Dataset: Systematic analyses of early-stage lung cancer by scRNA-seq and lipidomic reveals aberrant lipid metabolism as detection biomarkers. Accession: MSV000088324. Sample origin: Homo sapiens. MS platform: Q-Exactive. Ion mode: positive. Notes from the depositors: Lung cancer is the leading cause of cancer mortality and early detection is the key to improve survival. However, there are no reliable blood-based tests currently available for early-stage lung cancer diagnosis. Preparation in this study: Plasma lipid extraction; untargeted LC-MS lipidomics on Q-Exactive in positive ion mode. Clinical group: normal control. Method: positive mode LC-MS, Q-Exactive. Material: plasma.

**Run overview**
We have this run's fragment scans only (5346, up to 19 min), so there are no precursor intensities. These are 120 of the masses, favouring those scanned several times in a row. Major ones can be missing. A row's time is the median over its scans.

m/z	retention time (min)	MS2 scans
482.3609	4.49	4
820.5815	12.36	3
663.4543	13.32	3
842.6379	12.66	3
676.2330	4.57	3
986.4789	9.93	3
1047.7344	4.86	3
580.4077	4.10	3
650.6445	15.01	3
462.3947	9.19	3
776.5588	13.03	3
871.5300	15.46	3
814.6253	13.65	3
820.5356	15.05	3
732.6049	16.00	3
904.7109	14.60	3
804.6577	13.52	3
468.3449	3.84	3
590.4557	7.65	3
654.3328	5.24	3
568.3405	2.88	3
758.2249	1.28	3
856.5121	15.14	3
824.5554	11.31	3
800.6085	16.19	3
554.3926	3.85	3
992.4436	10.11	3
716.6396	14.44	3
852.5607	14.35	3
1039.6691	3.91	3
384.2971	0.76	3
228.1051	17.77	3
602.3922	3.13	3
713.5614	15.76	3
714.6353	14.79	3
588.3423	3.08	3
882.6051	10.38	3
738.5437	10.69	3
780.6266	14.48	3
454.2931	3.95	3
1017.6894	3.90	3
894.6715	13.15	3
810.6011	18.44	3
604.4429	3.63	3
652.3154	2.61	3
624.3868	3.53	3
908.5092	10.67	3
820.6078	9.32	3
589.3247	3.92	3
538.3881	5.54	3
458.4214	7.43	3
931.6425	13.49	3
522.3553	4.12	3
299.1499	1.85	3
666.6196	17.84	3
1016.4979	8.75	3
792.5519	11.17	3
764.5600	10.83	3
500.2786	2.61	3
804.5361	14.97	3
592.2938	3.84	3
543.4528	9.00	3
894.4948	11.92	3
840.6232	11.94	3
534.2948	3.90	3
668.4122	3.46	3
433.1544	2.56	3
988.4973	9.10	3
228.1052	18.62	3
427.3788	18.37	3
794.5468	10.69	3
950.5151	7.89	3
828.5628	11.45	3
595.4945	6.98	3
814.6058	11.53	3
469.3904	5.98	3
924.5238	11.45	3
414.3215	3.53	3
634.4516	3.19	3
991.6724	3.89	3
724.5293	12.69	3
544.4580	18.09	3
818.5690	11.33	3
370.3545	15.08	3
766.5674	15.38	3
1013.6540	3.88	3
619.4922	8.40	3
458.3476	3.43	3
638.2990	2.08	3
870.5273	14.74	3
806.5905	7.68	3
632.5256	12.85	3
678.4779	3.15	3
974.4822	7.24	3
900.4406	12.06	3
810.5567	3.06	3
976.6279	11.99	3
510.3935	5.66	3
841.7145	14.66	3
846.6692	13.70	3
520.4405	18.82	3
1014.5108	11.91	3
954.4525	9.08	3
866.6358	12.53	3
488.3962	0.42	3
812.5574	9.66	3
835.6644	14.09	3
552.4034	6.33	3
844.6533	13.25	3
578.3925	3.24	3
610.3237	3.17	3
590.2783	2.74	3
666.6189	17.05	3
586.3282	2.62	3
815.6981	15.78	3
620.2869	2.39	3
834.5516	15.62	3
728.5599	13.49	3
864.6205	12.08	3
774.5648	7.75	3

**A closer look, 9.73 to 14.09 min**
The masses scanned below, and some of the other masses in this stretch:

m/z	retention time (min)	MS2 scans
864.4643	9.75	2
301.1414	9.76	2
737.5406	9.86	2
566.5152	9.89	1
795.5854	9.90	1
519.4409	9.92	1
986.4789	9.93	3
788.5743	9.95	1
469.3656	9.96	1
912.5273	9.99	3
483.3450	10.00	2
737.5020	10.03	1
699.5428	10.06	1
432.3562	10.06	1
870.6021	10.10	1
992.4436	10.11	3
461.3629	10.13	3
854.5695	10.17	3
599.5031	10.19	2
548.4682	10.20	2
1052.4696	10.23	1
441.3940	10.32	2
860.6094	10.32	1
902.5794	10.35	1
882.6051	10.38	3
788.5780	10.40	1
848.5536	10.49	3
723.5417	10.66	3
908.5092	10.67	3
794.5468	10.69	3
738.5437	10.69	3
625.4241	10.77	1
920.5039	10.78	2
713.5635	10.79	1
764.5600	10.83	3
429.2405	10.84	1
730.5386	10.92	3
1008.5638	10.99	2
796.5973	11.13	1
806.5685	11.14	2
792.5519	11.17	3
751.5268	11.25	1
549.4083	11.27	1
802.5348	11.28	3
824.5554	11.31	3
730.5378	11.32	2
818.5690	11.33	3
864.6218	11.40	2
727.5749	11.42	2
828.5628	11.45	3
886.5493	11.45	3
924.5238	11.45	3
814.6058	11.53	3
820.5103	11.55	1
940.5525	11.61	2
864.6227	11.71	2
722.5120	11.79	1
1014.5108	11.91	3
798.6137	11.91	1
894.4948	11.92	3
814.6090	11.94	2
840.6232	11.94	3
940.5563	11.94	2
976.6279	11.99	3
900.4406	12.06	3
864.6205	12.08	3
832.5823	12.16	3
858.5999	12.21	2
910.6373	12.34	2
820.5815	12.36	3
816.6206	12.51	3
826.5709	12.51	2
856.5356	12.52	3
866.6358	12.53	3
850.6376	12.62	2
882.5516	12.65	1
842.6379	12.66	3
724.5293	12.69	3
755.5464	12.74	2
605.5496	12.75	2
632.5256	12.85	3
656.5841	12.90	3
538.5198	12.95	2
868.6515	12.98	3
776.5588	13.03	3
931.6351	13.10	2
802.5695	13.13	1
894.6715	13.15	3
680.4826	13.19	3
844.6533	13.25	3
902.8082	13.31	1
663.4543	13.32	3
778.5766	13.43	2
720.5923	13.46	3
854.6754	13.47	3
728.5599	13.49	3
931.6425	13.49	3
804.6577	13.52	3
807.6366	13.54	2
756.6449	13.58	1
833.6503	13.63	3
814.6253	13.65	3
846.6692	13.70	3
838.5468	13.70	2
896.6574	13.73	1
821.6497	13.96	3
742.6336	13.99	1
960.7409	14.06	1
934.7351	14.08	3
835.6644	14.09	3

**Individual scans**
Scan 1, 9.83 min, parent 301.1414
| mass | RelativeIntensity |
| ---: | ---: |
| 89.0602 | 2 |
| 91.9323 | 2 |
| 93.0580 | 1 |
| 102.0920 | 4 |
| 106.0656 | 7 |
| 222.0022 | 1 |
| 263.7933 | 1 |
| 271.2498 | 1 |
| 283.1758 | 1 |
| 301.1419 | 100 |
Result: Fragments with one fitting formula: 106.0656 C7H8N+, 89.0602 C4H9O2+. Commonly read as 89.0602 (polyethylene glycol unit), though other structures fit. Formula: undetermined. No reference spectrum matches.

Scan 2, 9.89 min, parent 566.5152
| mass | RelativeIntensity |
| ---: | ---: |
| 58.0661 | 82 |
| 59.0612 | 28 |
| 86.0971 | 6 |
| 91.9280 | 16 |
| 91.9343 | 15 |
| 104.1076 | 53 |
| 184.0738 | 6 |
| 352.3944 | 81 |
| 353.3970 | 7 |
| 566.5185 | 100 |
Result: Formula candidates: C35H68NO4+, score 0.70. If C35H68NO4+: assigned product ions: 352.3944 C24H50N+, 104.1076 C5H14NO+, 86.0971 C5H12N+, 58.0661 C3H8N+. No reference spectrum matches.

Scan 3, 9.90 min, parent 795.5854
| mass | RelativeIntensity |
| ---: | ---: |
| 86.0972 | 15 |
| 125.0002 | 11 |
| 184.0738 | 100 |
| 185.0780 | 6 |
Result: Probably PC 33:1;O2, C41H80NO10P, as [M+NH4]+.
Peak formulas, by exact mass:
m/z 125.0002 C2H6O4P+
m/z 86.0972 C5H12N+

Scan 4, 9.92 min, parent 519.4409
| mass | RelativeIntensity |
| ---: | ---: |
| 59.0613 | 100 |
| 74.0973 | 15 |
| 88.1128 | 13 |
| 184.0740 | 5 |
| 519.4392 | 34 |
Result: The ion is C31H60NaO4+. Another ion of the same compound would help confirm this. Much of the strong signal is not assigned to this ion.

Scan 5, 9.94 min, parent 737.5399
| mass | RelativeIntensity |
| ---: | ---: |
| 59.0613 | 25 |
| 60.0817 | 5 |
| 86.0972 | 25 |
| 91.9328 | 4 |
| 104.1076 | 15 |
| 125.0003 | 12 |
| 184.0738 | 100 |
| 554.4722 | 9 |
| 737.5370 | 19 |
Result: Fragments with one fitting formula: 104.1076 C5H14NO+, 86.0972 C5H12N+, 59.0613 C2H7N2+. Formula: undetermined. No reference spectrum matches.

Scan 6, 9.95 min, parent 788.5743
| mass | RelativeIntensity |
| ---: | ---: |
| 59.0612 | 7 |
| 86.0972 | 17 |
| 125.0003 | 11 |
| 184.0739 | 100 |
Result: Ion formula probably C43H83NO9P+.
Peak formulas, by exact mass:
m/z 125.0003 C2H6O4P+
m/z 86.0972 C5H12N+

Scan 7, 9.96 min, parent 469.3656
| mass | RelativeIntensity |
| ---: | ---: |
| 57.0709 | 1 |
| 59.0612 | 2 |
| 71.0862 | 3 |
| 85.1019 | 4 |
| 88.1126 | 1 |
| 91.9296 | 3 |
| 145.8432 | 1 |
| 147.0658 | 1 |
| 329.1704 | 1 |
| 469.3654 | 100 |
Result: Fragments with one fitting formula: 88.1126 C5H14N+, 85.1019 C6H13+, 71.0862 C5H11+, 59.0612 C2H7N2+, 57.0709 C4H9+. Formula: undetermined. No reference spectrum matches.

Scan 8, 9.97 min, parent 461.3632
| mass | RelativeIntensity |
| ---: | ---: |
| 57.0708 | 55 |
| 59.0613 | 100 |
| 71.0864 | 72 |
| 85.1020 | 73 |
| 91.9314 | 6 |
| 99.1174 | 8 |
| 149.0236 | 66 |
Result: The ion is C29H49O4+. Likely class: Benzene and substituted derivatives.
Peak formulas, by exact mass:
m/z 149.0236 C8H5O3+
m/z 99.1174 C7H15+
m/z 85.1020 C6H13+
m/z 71.0864 C5H11+
m/z 57.0708 C4H9+

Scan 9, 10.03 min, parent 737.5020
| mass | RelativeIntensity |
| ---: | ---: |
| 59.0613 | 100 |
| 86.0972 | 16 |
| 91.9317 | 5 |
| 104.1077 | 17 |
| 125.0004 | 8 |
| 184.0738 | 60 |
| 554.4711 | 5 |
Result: Tentatively the lipid SM 34:3;O2 (C39H75N2O6P, [M+K]+). Another ion of the same compound would help confirm this.
Peak formulas, by exact mass:
m/z 104.1077 C5H14NO+
m/z 86.0972 C5H12N+
m/z 59.0613 C2H7N2+

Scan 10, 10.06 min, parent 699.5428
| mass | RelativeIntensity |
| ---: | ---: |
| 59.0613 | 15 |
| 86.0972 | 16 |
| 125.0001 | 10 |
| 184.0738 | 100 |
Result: Elutes with scan 9, and together they fit one molecule, C39H75N2O6P, as [M+K]+ there and [M+H]+ here. [M+H]+ of SM 34:3;O2, C39H75N2O6P (rule-based lipid annotation).
Peak formulas, by exact mass:
m/z 125.0001 C2H6O4P+
m/z 86.0972 C5H12N+
m/z 59.0613 C2H7N2+

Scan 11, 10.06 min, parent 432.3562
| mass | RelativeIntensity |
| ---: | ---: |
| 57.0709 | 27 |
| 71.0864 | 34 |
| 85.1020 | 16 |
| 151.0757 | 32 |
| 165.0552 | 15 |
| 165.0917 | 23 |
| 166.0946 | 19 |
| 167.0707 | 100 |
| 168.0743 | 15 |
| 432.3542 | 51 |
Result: Fragments with one fitting formula: 85.1020 C6H13+, 71.0864 C5H11+, 57.0709 C4H9+. Formula: undetermined. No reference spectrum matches.

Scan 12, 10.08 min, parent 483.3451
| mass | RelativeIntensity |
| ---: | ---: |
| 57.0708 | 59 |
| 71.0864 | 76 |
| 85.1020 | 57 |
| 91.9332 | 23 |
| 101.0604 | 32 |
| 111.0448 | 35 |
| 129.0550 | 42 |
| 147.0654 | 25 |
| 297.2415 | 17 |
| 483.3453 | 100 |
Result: [M+Na]+ of C29H48O4; a weak lead is 2-O-(8-methylnonyl) 1-O-undecyl benzene-1,2-dicarboxylate, CCCCCCCCCCCOC(=O)c1ccccc1C(=O)OCCCCCCCC(C)C or something close to it. Another ion of the same compound would help confirm this.
Peak formulas, by exact mass:
m/z 483.3453 precursor
m/z 297.2415 C16H34NaO3+
m/z 147.0654 C6H11O4+
m/z 129.0550 C6H9O3+
m/z 111.0448 C6H7O2+
m/z 101.0604 C5H9O2+
m/z 85.1020 C6H13+
m/z 71.0864 C5H11+
m/z 57.0708 C4H9+

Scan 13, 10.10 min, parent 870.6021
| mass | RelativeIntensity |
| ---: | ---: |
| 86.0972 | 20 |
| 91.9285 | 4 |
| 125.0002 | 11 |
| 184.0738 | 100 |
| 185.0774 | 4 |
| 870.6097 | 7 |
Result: Ion formula probably C51H85NO8P+. Likely class: Glycerophospholipids.
Peak formulas, by exact mass:
m/z 870.6097 precursor
m/z 125.0002 C2H6O4P+
m/z 86.0972 C5H12N+

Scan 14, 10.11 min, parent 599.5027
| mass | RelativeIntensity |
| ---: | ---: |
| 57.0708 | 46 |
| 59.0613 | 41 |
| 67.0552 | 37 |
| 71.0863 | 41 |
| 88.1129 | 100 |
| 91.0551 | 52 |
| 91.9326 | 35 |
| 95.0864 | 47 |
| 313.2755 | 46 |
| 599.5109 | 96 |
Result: Ion formula probably C39H67O4+.
Peak formulas, by exact mass:
m/z 599.5109 precursor
m/z 313.2755 C19H37O3+
m/z 95.0864 C7H11+
m/z 91.0551 C7H7+
m/z 71.0863 C5H11+
m/z 67.0552 C5H7+
m/z 57.0708 C4H9+

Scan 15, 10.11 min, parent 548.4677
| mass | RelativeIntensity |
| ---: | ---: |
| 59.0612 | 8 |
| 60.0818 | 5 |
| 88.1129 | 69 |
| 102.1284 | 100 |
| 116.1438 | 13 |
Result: Fragments with one fitting formula: 116.1438 C7H18N+, 102.1284 C6H16N+, 88.1129 C5H14N+, 60.0818 C3H10N+. Formula candidates: C34H62NO4+, score 0.84. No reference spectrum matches.

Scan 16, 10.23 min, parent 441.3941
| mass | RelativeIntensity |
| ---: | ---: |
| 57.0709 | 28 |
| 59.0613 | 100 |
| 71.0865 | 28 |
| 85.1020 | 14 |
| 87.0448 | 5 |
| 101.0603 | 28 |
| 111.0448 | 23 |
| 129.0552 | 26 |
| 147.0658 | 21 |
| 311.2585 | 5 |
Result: Likely formula C27H52O4 ([M+H]+, ion C27H53O4+). Likely class: Fatty Acyls.
Peak formulas, by exact mass:
m/z 311.2585 C19H35O3+
m/z 147.0658 C6H11O4+
m/z 129.0552 C6H9O3+
m/z 111.0448 C6H7O2+
m/z 101.0603 C5H9O2+
m/z 87.0448 C4H7O2+
m/z 85.1020 C6H13+
m/z 71.0865 C5H11+
m/z 57.0709 C4H9+
Ranked candidates for C27H52O4 [M+H]+:
CCCCCCCCCCCCCOC(=O)CCCCC(=O)OCCCCCCCC (in silico) (0.14)
not listed (0.86)

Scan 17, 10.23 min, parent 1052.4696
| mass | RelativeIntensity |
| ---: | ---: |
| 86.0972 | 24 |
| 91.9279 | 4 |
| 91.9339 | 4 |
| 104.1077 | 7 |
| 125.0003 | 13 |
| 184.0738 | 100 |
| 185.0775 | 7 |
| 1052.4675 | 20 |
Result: Fragments with one fitting formula: 104.1077 C5H14NO+, 86.0972 C5H12N+. Formula: undetermined. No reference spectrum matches.

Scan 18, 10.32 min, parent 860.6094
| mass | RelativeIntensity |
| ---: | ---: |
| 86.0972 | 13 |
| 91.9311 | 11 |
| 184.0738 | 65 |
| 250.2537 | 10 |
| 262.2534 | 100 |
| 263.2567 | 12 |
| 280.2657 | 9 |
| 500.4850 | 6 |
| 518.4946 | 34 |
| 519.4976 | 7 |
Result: Fragments with one fitting formula: 86.0972 C5H12N+. Formula: undetermined. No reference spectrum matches.

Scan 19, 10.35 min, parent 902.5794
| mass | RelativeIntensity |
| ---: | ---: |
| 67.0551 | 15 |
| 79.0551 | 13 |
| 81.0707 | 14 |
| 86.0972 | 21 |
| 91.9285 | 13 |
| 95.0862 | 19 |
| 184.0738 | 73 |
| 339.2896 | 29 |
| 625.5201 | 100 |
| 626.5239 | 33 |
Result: Ion formula probably C47H85NO13P+. Likely class: Glycerophospholipids. This scan alone may not settle the call.
Peak formulas, by exact mass:
m/z 339.2896 C21H39O3+
m/z 95.0862 C7H11+
m/z 81.0707 C6H9+
m/z 79.0551 C6H7+
m/z 67.0551 C5H7+

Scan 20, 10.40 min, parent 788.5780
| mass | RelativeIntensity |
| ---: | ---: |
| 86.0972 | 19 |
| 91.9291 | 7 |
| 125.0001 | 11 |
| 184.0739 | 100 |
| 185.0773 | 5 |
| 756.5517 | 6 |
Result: Ion formula probably C43H83NO9P+.
Peak formulas, by exact mass:
m/z 125.0001 C2H6O4P+
m/z 86.0972 C5H12N+

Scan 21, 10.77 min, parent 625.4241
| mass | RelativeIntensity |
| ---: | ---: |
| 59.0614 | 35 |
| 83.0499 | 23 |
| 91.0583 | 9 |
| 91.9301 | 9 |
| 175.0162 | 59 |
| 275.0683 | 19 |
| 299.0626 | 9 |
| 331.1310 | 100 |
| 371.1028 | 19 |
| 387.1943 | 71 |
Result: Fragments with one fitting formula: 59.0614 C2H7N2+. Formula: undetermined. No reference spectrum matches.

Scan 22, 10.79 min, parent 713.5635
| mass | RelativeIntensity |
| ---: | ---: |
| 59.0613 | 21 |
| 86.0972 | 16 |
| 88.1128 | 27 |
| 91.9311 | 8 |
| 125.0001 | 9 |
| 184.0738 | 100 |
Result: Ion formula probably C40H78N2O6P+.
Peak formulas, by exact mass:
m/z 125.0001 C2H6O4P+
m/z 88.1128 C5H14N+
m/z 86.0972 C5H12N+
m/z 59.0613 C2H7N2+

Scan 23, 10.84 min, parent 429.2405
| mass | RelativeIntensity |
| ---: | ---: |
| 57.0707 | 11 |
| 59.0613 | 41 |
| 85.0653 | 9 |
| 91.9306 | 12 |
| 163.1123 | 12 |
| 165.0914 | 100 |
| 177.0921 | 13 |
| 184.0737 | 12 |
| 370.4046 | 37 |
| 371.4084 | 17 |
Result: Fragments with one fitting formula: 59.0613 C2H7N2+, 57.0707 C4H9+. Formula: undetermined. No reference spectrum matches.

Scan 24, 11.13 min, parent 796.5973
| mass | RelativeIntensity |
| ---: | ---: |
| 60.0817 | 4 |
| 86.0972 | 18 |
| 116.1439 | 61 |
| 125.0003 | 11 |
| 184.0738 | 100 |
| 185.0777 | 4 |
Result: Fragments with one fitting formula: 116.1439 C7H18N+, 86.0972 C5H12N+. Formula: undetermined. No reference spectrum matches.

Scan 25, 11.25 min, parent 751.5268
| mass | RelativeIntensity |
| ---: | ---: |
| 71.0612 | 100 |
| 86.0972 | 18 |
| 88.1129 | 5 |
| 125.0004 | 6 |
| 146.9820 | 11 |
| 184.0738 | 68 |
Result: Fragments with one fitting formula: 88.1129 C5H14N+, 86.0972 C5H12N+, 71.0612 C3H7N2+. Formula: undetermined. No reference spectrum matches.

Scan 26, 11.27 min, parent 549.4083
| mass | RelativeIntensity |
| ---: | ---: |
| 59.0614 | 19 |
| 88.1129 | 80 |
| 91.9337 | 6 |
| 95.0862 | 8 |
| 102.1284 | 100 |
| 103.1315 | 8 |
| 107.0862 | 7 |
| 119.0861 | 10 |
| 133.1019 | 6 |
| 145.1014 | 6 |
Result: Fragments with one fitting formula: 145.1014 C11H13+, 133.1019 C10H13+, 119.0861 C9H11+, 107.0862 C8H11+, 102.1284 C6H16N+, 95.0862 C7H11+, 88.1129 C5H14N+, 59.0614 C2H7N2+. Formula: undetermined. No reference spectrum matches.

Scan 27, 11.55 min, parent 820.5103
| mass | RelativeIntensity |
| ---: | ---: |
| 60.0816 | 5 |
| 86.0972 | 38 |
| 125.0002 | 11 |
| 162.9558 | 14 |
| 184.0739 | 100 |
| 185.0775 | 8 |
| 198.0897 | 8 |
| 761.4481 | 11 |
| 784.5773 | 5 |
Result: Fragments with one fitting formula: 86.0972 C5H12N+, 60.0816 C3H10N+. Formula: undetermined. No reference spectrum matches.

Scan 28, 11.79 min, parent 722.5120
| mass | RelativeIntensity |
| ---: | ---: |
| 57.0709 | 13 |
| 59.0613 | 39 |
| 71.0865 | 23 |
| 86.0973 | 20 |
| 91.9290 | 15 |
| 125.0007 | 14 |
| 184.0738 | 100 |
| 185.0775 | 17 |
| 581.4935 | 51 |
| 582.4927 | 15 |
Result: Ion formula probably C41H73NO7P+. The call may need more than this one scan.
Peak formulas, by exact mass:
m/z 125.0007 C2H6O4P+
m/z 86.0973 C5H12N+
m/z 71.0865 C5H11+
m/z 57.0709 C4H9+

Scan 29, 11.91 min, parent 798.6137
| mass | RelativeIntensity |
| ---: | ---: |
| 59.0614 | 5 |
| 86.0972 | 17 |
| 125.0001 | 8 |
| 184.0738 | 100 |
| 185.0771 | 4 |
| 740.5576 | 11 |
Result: Fragments with one fitting formula: 86.0972 C5H12N+, 59.0614 C2H7N2+. Formula: undetermined. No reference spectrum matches.

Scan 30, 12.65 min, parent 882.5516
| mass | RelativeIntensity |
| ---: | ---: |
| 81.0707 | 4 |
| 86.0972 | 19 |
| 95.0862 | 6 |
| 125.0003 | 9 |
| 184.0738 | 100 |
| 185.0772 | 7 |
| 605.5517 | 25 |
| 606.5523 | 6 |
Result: Fragments with one fitting formula: 95.0862 C7H11+, 86.0972 C5H12N+. Formula: undetermined. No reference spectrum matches.

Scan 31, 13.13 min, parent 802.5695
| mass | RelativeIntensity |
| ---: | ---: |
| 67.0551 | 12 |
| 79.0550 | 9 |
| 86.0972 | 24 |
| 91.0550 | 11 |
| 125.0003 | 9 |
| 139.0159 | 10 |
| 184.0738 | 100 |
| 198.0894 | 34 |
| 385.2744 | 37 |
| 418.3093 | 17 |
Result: Ion formula probably C47H81NO7P+. Likely class: Glycerophospholipids.
Peak formulas, by exact mass:
m/z 418.3093 C22H45NO4P+
m/z 198.0894 C6H17NO4P+
m/z 139.0159 C3H8O4P+
m/z 125.0003 C2H6O4P+
m/z 91.0550 C7H7+
m/z 86.0972 C5H12N+
m/z 79.0550 C6H7+
m/z 67.0551 C5H7+

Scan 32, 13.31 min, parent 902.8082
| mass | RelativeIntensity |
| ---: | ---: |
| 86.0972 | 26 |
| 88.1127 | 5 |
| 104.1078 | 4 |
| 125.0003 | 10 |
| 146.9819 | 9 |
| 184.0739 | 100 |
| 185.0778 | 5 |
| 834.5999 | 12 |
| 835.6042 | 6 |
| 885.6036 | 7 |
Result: Fragments with one fitting formula: 88.1127 C5H14N+, 86.0972 C5H12N+. Formula: undetermined. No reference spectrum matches.

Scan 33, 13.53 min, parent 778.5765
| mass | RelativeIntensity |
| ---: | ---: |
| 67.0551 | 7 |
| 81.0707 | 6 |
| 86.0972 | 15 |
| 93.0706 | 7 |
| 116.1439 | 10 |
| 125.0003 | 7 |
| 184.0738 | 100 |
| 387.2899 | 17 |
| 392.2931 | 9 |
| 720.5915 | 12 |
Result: Ion formula probably C45H81NO7P+. Likely class: Glycerophospholipids. This scan alone may not settle the call.
Peak formulas, by exact mass:
m/z 392.2931 C20H43NO4P+
m/z 387.2899 C25H39O3+
m/z 125.0003 C2H6O4P+
m/z 116.1439 C7H18N+
m/z 93.0706 C7H9+
m/z 86.0972 C5H12N+
m/z 81.0707 C6H9+
m/z 67.0551 C5H7+

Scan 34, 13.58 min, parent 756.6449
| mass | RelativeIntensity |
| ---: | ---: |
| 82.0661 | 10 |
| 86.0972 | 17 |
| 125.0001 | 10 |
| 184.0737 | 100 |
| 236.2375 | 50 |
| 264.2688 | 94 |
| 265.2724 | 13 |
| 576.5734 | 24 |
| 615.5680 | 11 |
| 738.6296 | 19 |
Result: Fragments with one fitting formula: 86.0972 C5H12N+, 82.0661 C5H8N+. Formula: undetermined. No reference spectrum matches.

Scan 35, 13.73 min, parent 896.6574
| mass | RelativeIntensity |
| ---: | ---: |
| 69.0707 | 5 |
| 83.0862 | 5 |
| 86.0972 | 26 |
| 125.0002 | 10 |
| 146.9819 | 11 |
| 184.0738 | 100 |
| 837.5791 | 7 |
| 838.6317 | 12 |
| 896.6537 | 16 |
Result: Tentatively the lipid PC 46:8 (C54H92NO8P, [M+H-H2O]+).
Peak formulas, by exact mass:
m/z 896.6537 precursor
m/z 838.6317 C52H87O6P+•
m/z 837.5791 C51H82O7P+ (loss of C3H9N)
m/z 125.0002 C2H6O4P+
m/z 86.0972 C5H12N+
m/z 83.0862 C6H11+
m/z 69.0707 C5H9+

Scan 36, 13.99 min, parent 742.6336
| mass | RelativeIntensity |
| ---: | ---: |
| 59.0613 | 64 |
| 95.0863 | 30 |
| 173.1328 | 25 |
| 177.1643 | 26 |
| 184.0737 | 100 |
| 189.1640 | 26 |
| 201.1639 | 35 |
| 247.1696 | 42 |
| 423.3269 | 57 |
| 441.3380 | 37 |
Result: Fragments with one fitting formula: 95.0863 C7H11+, 59.0613 C2H7N2+. Formula: undetermined. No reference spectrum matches.

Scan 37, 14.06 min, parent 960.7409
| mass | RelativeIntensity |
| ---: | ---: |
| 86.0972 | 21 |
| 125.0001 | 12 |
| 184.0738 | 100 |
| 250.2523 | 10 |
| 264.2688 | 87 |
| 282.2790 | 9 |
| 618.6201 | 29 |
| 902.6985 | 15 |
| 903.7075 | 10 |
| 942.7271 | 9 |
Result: Fragments with one fitting formula: 86.0972 C5H12N+. Formula: undetermined. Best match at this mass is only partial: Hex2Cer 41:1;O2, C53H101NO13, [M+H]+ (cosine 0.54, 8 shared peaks).

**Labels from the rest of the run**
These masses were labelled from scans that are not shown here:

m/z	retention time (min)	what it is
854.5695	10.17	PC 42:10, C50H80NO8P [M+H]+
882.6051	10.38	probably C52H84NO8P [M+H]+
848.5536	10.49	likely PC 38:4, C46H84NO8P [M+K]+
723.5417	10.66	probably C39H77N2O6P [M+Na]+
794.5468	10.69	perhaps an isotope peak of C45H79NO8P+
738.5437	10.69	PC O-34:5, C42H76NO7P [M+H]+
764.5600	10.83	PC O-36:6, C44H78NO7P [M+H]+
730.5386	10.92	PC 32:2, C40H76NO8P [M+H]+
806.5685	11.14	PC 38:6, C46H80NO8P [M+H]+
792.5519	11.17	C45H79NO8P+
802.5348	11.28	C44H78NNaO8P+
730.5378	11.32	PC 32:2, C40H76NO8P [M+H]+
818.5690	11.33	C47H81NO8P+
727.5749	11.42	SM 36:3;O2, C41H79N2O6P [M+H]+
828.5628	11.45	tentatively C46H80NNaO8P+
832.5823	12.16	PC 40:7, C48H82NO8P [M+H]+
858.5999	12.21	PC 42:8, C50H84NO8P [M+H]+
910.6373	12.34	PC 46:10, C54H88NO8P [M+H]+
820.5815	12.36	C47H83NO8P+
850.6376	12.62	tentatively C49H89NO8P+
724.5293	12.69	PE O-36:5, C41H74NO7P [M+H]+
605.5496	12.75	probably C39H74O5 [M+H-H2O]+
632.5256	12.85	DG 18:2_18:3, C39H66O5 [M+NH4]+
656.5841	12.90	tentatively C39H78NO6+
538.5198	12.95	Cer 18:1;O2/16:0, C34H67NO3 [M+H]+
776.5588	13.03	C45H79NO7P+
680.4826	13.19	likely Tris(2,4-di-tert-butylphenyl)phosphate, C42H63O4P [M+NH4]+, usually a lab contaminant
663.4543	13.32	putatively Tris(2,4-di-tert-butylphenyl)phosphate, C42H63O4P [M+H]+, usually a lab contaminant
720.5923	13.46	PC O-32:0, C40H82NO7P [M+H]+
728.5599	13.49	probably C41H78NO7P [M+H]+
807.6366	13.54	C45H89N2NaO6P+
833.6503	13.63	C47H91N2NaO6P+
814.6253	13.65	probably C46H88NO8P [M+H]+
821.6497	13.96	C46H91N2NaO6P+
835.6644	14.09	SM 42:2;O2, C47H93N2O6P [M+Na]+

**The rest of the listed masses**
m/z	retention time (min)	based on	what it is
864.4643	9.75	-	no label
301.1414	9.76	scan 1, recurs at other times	no label (perhaps background, or a peak's tail)
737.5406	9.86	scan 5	no label
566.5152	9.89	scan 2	no label
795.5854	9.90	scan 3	likely PC 33:1;O2, C41H80NO10P [M+NH4]+
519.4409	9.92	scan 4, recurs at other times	probably C31H60NaO4+ (the spectrum may be mixed) (perhaps background, or a peak's tail)
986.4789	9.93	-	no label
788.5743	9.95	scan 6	tentatively C43H83NO9P+
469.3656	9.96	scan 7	no label
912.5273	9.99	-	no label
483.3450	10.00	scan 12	tentatively 2-O-(8-methylnonyl) 1-O-undecyl benzene-1,2-dicarboxylate or an isomer, C29H48O4 [M+Na]+, usually a lab contaminant
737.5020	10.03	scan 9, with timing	probably [M+K]+ of the molecule that gives 699.5428 (SM 34:3;O2)
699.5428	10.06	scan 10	SM 34:3;O2, C39H75N2O6P [M+H]+
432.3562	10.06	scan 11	no label
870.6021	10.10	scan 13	tentatively C51H85NO8P+
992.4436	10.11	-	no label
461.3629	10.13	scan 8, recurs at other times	C29H49O4+ (perhaps background, or a peak's tail)
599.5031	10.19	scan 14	tentatively C39H67O4+
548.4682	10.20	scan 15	no label
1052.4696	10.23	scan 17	no label
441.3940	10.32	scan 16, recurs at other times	probably C27H52O4 [M+H]+ (perhaps background, or a peak's tail)
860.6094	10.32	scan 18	no label
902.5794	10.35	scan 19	tentatively C47H85NO13P+
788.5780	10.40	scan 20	tentatively C43H83NO9P+
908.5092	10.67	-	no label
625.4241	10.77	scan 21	no label
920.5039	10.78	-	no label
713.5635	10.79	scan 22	tentatively C40H78N2O6P+
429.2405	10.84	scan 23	no label
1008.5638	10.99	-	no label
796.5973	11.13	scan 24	no label
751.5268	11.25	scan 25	no label
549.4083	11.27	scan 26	no label
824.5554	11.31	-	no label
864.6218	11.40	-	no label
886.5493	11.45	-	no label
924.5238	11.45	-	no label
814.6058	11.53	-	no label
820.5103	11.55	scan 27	no label
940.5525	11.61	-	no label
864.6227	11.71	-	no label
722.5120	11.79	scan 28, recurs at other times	tentatively C41H73NO7P+ (perhaps background, or a peak's tail)
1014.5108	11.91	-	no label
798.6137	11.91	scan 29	no label
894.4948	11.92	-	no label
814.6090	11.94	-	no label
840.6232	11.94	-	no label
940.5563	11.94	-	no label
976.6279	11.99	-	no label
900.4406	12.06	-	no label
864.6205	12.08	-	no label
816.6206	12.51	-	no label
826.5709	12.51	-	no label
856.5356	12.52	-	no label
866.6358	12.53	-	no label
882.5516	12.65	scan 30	no label
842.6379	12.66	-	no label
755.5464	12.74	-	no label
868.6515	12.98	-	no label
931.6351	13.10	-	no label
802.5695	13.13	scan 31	tentatively C47H81NO7P+
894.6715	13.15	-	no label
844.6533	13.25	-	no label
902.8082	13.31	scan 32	no label
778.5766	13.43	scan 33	tentatively C45H81NO7P+
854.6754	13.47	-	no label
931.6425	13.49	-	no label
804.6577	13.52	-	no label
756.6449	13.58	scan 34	no label
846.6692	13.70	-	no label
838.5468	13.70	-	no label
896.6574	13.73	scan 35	tentatively PC 46:8, C54H92NO8P [M+H-H2O]+
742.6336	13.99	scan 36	no label
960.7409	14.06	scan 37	no label
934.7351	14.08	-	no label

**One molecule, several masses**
- At 10.06 min, 2 masses probably come from one molecule, SM 34:3;O2 (C39H75N2O6P): 699.5428 [M+H]+ and 737.5020 [M+K]+.